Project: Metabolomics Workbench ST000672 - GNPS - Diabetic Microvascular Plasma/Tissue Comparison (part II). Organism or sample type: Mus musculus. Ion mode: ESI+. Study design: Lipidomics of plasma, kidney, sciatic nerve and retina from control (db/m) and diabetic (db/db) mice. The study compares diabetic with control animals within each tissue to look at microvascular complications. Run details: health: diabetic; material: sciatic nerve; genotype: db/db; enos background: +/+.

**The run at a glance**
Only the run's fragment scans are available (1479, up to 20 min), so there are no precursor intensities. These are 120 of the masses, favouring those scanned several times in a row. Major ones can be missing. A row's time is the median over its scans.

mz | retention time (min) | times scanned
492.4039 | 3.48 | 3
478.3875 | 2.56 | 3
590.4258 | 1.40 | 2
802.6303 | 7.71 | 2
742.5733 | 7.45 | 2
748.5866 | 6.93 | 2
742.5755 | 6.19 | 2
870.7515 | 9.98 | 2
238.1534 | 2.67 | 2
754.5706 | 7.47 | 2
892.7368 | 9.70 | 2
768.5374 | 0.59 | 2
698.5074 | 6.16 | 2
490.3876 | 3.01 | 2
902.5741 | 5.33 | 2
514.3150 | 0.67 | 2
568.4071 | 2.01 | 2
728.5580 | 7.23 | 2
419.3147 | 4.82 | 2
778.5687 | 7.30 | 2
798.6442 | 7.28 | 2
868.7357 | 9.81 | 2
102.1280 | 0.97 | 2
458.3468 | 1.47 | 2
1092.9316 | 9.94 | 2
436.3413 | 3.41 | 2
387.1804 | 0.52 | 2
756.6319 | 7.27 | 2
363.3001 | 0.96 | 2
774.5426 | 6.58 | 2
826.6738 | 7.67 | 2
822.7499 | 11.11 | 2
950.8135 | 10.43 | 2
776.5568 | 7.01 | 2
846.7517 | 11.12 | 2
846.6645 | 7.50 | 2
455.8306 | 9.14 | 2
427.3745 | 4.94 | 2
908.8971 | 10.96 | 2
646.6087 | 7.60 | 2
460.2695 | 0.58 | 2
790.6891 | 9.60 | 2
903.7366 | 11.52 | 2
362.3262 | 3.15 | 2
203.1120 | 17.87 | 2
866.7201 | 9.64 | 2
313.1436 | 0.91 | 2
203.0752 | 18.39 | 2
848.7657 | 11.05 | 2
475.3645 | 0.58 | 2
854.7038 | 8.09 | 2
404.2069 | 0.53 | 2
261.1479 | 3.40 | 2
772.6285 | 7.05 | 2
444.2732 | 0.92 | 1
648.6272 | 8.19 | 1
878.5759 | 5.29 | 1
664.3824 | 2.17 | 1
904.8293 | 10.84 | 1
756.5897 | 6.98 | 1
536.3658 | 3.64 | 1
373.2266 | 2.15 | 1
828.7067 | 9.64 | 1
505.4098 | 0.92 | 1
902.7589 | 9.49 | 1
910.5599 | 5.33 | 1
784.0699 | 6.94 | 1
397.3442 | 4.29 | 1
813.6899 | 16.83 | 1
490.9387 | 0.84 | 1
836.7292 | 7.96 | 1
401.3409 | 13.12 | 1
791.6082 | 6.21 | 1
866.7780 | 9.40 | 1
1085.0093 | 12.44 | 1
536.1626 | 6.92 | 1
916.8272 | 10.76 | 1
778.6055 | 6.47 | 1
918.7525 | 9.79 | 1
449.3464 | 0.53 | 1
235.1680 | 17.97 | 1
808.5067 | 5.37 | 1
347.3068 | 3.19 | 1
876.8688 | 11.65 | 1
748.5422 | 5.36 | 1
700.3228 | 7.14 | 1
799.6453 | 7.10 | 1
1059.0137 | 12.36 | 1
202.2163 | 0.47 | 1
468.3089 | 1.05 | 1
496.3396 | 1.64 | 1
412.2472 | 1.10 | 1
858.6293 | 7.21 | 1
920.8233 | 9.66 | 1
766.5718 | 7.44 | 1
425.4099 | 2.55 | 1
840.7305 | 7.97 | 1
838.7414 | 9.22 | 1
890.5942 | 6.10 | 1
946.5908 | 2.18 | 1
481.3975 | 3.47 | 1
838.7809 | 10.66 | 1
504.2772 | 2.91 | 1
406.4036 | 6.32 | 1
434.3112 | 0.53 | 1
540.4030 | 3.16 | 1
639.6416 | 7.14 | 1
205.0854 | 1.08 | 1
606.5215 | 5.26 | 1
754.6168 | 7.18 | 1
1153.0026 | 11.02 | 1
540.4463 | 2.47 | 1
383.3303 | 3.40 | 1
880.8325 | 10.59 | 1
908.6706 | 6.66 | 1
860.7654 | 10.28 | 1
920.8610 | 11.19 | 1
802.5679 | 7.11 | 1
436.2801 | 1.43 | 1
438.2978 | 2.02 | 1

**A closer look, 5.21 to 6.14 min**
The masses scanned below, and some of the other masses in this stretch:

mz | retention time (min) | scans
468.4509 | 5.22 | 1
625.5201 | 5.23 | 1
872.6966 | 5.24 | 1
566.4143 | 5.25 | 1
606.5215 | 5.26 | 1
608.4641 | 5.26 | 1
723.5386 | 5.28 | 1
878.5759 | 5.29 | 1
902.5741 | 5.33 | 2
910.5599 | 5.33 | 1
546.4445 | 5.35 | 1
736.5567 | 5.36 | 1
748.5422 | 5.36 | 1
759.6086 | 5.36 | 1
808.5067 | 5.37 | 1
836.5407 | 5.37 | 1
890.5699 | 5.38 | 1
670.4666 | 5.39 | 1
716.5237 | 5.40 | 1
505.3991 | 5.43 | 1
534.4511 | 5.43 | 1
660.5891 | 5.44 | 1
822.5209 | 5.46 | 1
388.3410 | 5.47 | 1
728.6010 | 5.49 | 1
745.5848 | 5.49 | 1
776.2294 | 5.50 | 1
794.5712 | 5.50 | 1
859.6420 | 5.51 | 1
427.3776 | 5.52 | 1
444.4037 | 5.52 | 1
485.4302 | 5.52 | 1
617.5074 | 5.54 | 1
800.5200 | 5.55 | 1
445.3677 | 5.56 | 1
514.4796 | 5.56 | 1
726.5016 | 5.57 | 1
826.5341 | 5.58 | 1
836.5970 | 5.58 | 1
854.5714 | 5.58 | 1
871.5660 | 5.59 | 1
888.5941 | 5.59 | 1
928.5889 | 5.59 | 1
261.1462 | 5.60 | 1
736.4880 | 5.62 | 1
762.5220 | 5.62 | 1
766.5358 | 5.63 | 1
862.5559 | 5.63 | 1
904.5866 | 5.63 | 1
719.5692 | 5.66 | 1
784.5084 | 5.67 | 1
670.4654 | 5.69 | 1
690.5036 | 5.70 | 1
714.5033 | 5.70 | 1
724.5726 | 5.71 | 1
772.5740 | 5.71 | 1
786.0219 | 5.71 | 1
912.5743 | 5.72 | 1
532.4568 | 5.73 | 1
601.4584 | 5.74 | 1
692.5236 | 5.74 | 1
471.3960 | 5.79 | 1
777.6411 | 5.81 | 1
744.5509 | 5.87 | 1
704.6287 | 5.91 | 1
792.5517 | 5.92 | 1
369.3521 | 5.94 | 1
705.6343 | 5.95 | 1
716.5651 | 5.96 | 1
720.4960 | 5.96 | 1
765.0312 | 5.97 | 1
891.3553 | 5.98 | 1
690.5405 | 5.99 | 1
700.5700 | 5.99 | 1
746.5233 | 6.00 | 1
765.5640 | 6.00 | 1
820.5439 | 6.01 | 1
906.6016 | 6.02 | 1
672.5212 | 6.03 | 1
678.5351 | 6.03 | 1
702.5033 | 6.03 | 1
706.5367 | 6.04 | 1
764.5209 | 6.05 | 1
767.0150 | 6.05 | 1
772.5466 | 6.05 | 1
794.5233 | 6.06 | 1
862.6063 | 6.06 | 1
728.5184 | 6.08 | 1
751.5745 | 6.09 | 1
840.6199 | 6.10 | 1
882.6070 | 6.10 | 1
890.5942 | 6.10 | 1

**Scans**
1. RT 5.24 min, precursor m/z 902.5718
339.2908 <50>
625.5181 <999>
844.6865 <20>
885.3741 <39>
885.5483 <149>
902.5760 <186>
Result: Lipid: PI 38:5 (C47H81O13P, [M+NH4]+).
Assigned peaks:
  902.5760 = precursor
  885.5483 = C47H82O13P+
  339.2908 = C21H39O3+

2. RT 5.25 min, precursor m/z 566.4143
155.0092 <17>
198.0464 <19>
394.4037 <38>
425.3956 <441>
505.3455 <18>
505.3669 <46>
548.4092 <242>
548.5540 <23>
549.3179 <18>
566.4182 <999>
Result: Lipid: LPE 24:0 (C29H60NO7P, [M+H]+). The spectrum gives chain length, not branching or attachment site.
Assigned peaks:
  566.4182 = precursor
  548.4092 = C29H59NO6P+
  505.3669 = C27H54O6P+
  394.4037 = C26H52NO+

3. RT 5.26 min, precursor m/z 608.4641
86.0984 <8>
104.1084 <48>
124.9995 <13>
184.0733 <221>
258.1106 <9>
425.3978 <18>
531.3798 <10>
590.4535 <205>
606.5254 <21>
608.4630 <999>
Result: lysophosphatidylcholine; LPC 24:0; C32H66NO7P; [M+H]+. Branching and the place of the chain on the backbone are not determined.
Assigned peaks:
  608.4630 = precursor
  590.4535 = C32H65NO6P+
  531.3798 = C29H56O6P+
  425.3978 = C27H53O3+
  258.1106 = C8H21NO6P+
  184.0733 = C5H15NO4P+
  124.9995 = C2H6O4P+

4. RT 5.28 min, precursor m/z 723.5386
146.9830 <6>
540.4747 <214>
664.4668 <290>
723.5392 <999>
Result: A weak lead: SM 34:2;O2, C39H77N2O6P, [M+Na]+. Confidence 0.56.
Assigned peaks:
  723.5392 = precursor
  664.4668 = C36H68NNaO6P+

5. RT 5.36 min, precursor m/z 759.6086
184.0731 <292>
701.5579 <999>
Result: Ranked ion formulas (unconfirmed): C42H83N2O9+, score 0.10. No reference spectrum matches.

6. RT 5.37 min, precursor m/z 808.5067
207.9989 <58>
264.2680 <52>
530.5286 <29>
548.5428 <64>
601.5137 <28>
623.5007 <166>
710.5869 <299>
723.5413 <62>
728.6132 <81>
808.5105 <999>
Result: Tentative composition C42H76NNaO10P+.

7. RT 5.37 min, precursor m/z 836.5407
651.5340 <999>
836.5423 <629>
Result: Composition C46H79NO10P+; not identified further.

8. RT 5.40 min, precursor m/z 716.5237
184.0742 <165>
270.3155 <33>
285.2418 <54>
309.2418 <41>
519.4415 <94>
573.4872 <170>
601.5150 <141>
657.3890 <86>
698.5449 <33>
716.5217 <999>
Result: Formula only (level 4): ion C39H75NO8P+; adduct uncertain.
Assigned peaks:
  716.5217 = precursor
  573.4872 = C37H65O4+
  519.4415 = C33H59O4+
  309.2418 = C19H33O3+
  285.2418 = C17H33O3+
  270.3155 = C18H40N+
  184.0742 = C5H15NO4P+

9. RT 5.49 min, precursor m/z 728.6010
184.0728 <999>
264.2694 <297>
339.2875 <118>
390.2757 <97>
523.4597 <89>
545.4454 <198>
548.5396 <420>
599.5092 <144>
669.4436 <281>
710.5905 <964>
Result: Mass differences fit H2O to 710.5905, C6H12O6 to 548.5396. Formula: undetermined. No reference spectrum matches.

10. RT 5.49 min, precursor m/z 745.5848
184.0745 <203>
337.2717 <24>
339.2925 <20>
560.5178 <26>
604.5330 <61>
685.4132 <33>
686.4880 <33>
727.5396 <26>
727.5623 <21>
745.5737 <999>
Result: Likely formula C41H81N2O7P ([M+H]+, ion C41H82N2O7P+). Confidence 0.78.
Assigned peaks:
  604.5330 = C38H70NO4+
  184.0745 = C5H15NO4P+

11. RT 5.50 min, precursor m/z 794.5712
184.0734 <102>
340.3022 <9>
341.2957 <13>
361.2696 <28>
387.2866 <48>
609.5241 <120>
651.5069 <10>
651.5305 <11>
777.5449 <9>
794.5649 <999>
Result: Formula only (level 4): ion C45H81NO8P+; adduct uncertain.
Assigned peaks:
  794.5649 = precursor
  777.5449 = C45H78O8P+
  340.3022 = C24H38N+
  184.0734 = C5H15NO4P+

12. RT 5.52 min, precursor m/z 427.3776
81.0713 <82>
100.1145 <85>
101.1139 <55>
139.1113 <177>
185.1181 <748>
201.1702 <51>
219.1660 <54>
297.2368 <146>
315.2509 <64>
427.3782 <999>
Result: Likely formula C26H50O4 ([M+H]+, ion C26H51O4+). Confidence 0.78. Likely class: Fatty Acyls.
Assigned peaks:
  427.3782 = precursor
  185.1181 = C10H17O3+
  139.1113 = C9H15O+
Candidates for C26H50O4 [M+H]+, with the chance of each:
  bis (2ethylhexyl) sebacate, CCCCC(CC)COC(=O)CCCCCCCCC(=O)OCC(CC)CCCC 0.13
  Dioctyl sebacate, CCCCCCCCOC(=O)CCCCCCCCC(=O)OCCCCCCCC 0.04
  something else 0.83

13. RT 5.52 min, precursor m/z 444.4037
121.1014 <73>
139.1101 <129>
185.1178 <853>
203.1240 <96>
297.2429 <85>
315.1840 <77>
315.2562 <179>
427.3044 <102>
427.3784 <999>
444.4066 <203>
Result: Comes out with scan 12, and together they fit one molecule, C26H50O4, as [M+H]+ there and [M+NH4]+ here. That would make the ion C26H54NO4+.
Assigned peaks:
  444.4066 = precursor
  427.3784 = C26H51O4+
  185.1178 = C10H17O3+
  121.1014 = C9H13+

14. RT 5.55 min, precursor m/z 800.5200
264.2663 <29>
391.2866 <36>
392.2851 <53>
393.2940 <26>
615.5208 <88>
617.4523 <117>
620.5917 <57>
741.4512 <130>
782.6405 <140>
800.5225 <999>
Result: Tentative composition C44H76NNaO8P+. Confidence 0.75. Likely class: Glycerophospholipids. This scan alone may not settle the call.
Assigned peaks:
  800.5225 = precursor
  741.4512 = C41H67NaO8P+
  391.2866 = C24H39O4+
  264.2663 = C16H35NNa+

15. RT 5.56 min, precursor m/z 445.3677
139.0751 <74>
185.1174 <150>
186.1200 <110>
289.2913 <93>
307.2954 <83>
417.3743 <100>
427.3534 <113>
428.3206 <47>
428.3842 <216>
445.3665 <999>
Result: Tentative composition C29H49O3+. The call may need more than this one scan.

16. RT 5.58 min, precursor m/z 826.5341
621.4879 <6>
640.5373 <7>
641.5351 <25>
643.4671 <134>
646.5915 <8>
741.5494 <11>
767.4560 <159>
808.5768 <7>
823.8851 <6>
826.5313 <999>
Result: Composition C46H78NNaO8P+; not identified further.

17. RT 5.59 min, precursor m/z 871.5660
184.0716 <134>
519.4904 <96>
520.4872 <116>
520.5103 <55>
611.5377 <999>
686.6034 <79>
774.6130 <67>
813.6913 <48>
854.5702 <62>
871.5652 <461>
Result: Likely formula C47H83O12P ([M+H]+, ion C47H84O12P+). Confidence 0.79. Likely class: Glycerophospholipids.
Assigned peaks:
  871.5652 = precursor
  611.5377 = C41H71O3+

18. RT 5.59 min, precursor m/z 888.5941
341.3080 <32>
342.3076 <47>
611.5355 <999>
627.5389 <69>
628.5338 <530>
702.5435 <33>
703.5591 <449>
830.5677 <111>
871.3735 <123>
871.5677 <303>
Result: Comes out with scan 17, and together they fit one molecule, C47H83O12P, as [M+H]+ there and [M+NH4]+ here. The ion is then C47H87NO12P+.
Assigned peaks:
  871.5677 = C47H84O12P+
  830.5677 = C45H83O11P+•
  628.5338 = C40H70NO4+

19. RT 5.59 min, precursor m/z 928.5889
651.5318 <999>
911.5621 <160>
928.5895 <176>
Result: A weak lead: PI 40:6, C49H83O13P, [M+NH4]+. Confidence 0.58.
Assigned peaks:
  928.5895 = precursor
  911.5621 = C49H84O13P+

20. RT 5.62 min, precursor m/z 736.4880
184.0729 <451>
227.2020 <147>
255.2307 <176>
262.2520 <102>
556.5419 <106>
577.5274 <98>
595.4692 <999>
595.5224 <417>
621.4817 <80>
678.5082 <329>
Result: Composition C41H71NO8P+; not identified further.

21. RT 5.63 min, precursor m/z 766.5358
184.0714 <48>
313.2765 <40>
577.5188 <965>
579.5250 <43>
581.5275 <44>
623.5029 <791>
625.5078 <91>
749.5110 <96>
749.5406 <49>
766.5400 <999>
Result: Tentative composition C43H77NO8P+. Confidence 0.65.
Assigned peaks:
  766.5400 = precursor
  749.5110 = C43H74O8P+
  581.5275 = C40H69O2+
  577.5188 = C37H69O4+

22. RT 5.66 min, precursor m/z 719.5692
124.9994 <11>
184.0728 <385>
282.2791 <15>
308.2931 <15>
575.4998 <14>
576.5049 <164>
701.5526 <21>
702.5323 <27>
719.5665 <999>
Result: Tentative composition C39H80N2O7P+. Confidence 0.65.
Assigned peaks:
  719.5665 = precursor
  308.2931 = C20H38NO+
  184.0728 = C5H15NO4P+

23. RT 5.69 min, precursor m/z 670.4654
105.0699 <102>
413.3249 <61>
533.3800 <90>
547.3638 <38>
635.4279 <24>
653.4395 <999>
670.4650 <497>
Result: Tentatively CCCCCCCCCCCCCCCCCC(=O)OCC(O)C1OC(c2ccc(C)cc2)OC2COC(c3ccc(C)cc3)OC21 or a related isomer (C40H60O7, [M+NH4]+). Confidence 0.59.
Assigned peaks:
  670.4650 = precursor
  653.4395 = C40H61O7+
  413.3249 = C24H45O5+
  105.0699 = C8H9+

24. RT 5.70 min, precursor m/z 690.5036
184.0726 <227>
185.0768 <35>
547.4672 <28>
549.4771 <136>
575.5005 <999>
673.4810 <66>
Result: Composition C37H73NO8P+; not identified further. Confidence 0.98. Likely class: Glycerophospholipids.
Assigned peaks:
  673.4810 = C37H70O8P+
  184.0726 = C5H15NO4P+

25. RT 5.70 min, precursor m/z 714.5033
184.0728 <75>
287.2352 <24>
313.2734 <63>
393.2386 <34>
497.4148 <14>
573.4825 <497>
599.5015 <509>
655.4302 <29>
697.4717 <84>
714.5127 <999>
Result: Composition C39H73NO8P+; not identified further. Confidence 0.95. Likely class: Glycerophospholipids.
Assigned peaks:
  714.5127 = precursor
  655.4302 = C36H64O8P+
  393.2386 = C19H38O6P+
  313.2734 = C19H37O3+
  184.0728 = C5H15NO4P+

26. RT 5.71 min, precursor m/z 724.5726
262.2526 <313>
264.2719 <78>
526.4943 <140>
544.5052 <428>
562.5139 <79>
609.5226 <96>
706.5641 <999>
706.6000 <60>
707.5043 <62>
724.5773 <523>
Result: Likely formula C42H77NO8 ([M+H]+, ion C42H78NO8+). Confidence 0.91. Likely class: Sphingolipids.
Assigned peaks:
  724.5773 = precursor
  706.5641 = C42H76NO7+
  609.5226 = C41H69O3+
  262.2526 = C18H32N+

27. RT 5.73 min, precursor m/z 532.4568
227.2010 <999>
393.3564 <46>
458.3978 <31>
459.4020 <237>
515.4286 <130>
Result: Tentative composition C30H62NO6+. Confidence 0.72.
Assigned peaks:
  515.4286 = C30H59O6+
  459.4020 = C27H55O5+
  227.2010 = C14H27O2+

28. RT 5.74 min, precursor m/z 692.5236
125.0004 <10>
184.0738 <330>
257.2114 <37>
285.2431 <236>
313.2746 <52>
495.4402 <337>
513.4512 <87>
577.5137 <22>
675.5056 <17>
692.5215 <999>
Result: Lipid: PC 29:0 (C37H74NO8P, [M+H]+). Sum composition; the individual chains are not resolved.
Assigned peaks:
  692.5215 = precursor
  513.4512 = C31H61O5+
  495.4402 = C31H59O4+
  313.2746 = C19H37O3+
  285.2431 = C17H33O3+
  257.2114 = C15H29O3+
  184.0738 = C5H15NO4P+

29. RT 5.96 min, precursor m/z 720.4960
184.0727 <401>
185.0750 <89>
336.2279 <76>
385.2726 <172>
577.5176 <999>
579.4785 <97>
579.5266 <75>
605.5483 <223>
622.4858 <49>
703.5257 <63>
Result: Composition C41H71NO7P+; not identified further. This scan alone may not settle the call. Confidence 0.94.
Assigned peaks:
  579.4785 = C39H63O3+
  577.5176 = C37H69O4+
  336.2279 = C16H35NO4P+
  184.0727 = C5H15NO4P+

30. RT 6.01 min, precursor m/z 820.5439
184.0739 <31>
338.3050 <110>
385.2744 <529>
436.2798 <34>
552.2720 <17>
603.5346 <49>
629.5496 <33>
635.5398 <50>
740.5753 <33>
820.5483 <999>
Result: A weak lead: PS O-40:7, C46H78NO9P, [M+H]+. Confidence 0.66.
Assigned peaks:
  820.5483 = precursor
  629.5496 = C41H73O4+
  603.5346 = C39H71O4+
  338.3050 = C21H40NO2+
  184.0739 = C5H15NO4P+

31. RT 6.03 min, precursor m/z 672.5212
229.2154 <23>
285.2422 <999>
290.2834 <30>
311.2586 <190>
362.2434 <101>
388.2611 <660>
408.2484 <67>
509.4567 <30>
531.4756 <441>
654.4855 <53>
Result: Ranked ion formulas (unconfirmed): C41H70NO6+, score 0.12. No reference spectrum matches.

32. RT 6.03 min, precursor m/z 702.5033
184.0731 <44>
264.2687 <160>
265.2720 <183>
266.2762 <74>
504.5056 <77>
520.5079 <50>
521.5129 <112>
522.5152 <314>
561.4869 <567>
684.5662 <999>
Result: Lipid: PE 33:2 (C38H72NO8P, [M+H]+).
Assigned peaks:
  561.4869 = C36H65O4+
  520.5079 = C34H66NO2+
  264.2687 = C18H34N+

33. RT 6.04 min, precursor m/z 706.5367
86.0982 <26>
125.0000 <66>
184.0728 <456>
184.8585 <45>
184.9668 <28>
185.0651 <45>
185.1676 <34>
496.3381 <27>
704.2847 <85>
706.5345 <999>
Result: Lipid: PC 30:0 (C38H76NO8P, [M+H]+).
Assigned peaks:
  706.5345 = precursor
  496.3381 = C24H51NO7P+
  184.0728 = C5H15NO4P+
  125.0000 = C2H6O4P+

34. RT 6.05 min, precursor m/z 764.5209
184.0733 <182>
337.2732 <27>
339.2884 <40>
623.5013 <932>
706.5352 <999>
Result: Composition C43H75NO8P+; not identified further.

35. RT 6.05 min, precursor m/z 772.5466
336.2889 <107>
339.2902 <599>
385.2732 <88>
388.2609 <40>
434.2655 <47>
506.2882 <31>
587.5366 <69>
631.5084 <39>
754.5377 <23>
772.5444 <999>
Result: A weak lead: PS O-36:3, C42H78NO9P, [M+H]+. Confidence 0.57.
Assigned peaks:
  772.5444 = precursor
  631.5084 = C36H72O6P+
  587.5366 = C39H71O3+
  506.2882 = C24H45NO8P+
  434.2655 = C21H41NO6P+
  388.2609 = C20H39NO4P+
  339.2902 = C21H39O3+
  336.2889 = C21H38NO2+

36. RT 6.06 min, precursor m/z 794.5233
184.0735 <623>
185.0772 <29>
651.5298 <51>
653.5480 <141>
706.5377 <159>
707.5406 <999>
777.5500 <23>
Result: Appears at about the same time as scan 35, and the two masses fit one molecule, C42H78NO9P, as [M+H]+ there and [M+Na]+ here. A weak lead: PS O-36:3, C42H78NO9P, [M+Na]+. Another ion of the same compound would help confirm this. Confidence 0.60.

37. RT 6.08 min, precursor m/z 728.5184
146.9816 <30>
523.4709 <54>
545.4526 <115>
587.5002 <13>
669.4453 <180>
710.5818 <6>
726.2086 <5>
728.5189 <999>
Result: Comes out with scan 33, and the two masses fit one molecule, C38H76NO8P, as [M+H]+ there and [M+Na]+ here. So this ion is probably C38H76NNaO8P+.
Assigned peaks:
  728.5189 = precursor
  669.4453 = C35H67NaO8P+
  587.5002 = C36H68NaO4+
  146.9816 = C2H5NaO4P+

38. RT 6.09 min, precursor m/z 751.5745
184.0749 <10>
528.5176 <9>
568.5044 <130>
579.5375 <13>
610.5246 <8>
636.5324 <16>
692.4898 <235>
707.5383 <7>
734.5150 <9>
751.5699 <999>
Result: Composition C41H81N2NaO6P+; not identified further.

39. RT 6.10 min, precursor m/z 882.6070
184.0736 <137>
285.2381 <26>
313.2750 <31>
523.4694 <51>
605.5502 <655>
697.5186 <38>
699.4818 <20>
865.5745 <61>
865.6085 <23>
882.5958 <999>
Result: Level 4: C45H89NO13P+.
Assigned peaks:
  605.5502 = C39H73O4+
  523.4694 = C33H63O4+
  313.2750 = C19H37O3+
  184.0736 = C5H15NO4P+

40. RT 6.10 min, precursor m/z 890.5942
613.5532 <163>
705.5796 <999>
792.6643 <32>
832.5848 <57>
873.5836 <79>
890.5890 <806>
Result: Tentative composition C50H85NO10P+. This scan alone may not settle the call.

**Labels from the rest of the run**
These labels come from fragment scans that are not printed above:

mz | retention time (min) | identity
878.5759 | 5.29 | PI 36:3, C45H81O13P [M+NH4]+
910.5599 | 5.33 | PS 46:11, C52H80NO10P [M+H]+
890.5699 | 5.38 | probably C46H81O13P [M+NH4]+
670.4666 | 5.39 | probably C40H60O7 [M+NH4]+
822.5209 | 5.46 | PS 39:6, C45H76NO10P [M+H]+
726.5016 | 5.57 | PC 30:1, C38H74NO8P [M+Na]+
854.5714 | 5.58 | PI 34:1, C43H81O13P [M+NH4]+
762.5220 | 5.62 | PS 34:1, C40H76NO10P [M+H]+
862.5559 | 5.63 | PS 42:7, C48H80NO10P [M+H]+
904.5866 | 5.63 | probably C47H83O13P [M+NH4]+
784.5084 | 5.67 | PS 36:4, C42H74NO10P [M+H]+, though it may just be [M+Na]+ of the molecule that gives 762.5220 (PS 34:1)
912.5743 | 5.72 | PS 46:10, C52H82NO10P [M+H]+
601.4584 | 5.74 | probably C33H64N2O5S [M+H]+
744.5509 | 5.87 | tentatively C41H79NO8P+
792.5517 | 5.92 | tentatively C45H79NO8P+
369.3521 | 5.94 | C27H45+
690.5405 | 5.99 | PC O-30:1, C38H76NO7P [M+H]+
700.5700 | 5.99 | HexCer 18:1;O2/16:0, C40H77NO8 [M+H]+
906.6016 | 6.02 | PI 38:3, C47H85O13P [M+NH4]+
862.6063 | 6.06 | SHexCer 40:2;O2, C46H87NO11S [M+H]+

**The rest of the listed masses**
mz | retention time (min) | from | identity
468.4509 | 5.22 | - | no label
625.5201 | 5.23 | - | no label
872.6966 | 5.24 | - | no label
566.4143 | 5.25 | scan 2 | LPE 24:0, C29H60NO7P [M+H]+
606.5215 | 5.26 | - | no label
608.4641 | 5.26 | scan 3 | LPC 24:0, C32H66NO7P [M+H]+
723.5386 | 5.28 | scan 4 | tentatively SM 34:2;O2, C39H77N2O6P [M+Na]+
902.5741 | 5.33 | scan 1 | PI 38:5, C47H81O13P [M+NH4]+
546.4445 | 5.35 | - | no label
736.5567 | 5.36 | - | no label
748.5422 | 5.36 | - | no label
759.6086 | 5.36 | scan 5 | no label
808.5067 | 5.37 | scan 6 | tentatively C42H76NNaO10P+
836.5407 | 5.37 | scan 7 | probably C46H79NO10P+
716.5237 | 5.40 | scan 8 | C39H75NO8P+
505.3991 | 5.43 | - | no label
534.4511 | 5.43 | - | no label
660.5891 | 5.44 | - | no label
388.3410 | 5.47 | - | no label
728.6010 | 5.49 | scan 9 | no label
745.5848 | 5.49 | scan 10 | probably C41H81N2O7P [M+H]+
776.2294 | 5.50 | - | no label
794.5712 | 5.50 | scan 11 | C45H81NO8P+
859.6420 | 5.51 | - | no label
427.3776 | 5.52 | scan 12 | probably C26H50O4 [M+H]+
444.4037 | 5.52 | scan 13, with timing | probably [M+NH4]+ of the molecule that gives 427.3776 (C26H50O4)
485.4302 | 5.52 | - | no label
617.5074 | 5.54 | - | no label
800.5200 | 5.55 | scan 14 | tentatively C44H76NNaO8P+
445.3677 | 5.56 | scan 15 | tentatively C29H49O3+
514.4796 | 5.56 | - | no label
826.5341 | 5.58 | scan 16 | probably C46H78NNaO8P+
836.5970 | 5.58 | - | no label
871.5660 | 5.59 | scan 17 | probably C47H83O12P [M+H]+
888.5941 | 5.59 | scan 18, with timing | probably [M+NH4]+ of the molecule that gives 871.5660 (C47H83O12P)
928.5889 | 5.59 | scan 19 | tentatively PI 40:6, C49H83O13P [M+NH4]+
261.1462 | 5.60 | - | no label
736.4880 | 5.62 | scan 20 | probably C41H71NO8P+
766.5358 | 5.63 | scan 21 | tentatively C43H77NO8P+
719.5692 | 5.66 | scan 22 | tentatively C39H80N2O7P+
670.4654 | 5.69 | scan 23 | tentatively CCCCCCCCCCCCCCCCCC(=O)OCC(O)C1OC(c2ccc(C)cc2)OC2COC(c3ccc(C)cc3)OC21 or an isomer, C40H60O7 [M+NH4]+, usually a lab contaminant
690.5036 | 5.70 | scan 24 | C37H73NO8P+
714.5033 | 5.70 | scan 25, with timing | C39H73NO8P+, though it may just be [M+Na]+ of the molecule that gives 692.5236 (PC 29:0)
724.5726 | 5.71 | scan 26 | probably C42H77NO8 [M+H]+
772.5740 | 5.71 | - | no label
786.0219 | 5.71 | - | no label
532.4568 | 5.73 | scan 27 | tentatively C30H62NO6+
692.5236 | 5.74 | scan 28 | PC 29:0, C37H74NO8P [M+H]+
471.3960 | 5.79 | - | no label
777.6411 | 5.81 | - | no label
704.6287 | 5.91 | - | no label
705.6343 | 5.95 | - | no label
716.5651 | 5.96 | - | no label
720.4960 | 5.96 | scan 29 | probably C41H71NO7P+
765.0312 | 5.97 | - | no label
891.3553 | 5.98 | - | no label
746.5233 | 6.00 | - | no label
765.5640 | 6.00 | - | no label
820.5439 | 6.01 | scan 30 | tentatively PS O-40:7, C46H78NO9P [M+H]+
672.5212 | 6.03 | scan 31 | no label
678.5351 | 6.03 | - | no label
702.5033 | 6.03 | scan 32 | PE 33:2, C38H72NO8P [M+H]+
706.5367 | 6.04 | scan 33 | PC 30:0, C38H76NO8P [M+H]+
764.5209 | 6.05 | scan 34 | probably C43H75NO8P+
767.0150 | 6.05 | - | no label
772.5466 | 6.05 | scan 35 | tentatively PS O-36:3, C42H78NO9P [M+H]+
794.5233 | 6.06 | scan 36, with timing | probably [M+Na]+ of the molecule that gives 772.5466 (tentatively PS O-36:3)
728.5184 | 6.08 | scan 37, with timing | probably [M+Na]+ of the molecule that gives 706.5367 (PC 30:0)
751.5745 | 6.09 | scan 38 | probably C41H81N2NaO6P+
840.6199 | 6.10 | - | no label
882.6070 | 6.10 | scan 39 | C45H89NO13P+
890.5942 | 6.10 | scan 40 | tentatively C50H85NO10P+

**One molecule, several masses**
- At 5.52 min, 2 masses probably come from one molecule, C26H50O4: 427.3776 [M+H]+ and 444.4037 [M+NH4]+.
- At 5.59 min, 2 masses probably come from one molecule, C47H83O12P: 871.5660 [M+H]+ and 888.5941 [M+NH4]+.
- At 6.04 min, 2 masses probably come from one molecule, PC 30:0 (C38H76NO8P): 706.5367 [M+H]+ and 728.5184 [M+Na]+.
- At 6.05 min, 2 masses probably come from one molecule, tentatively PS O-36:3 (C42H78NO9P): 772.5466 [M+H]+ and 794.5233 [M+Na]+.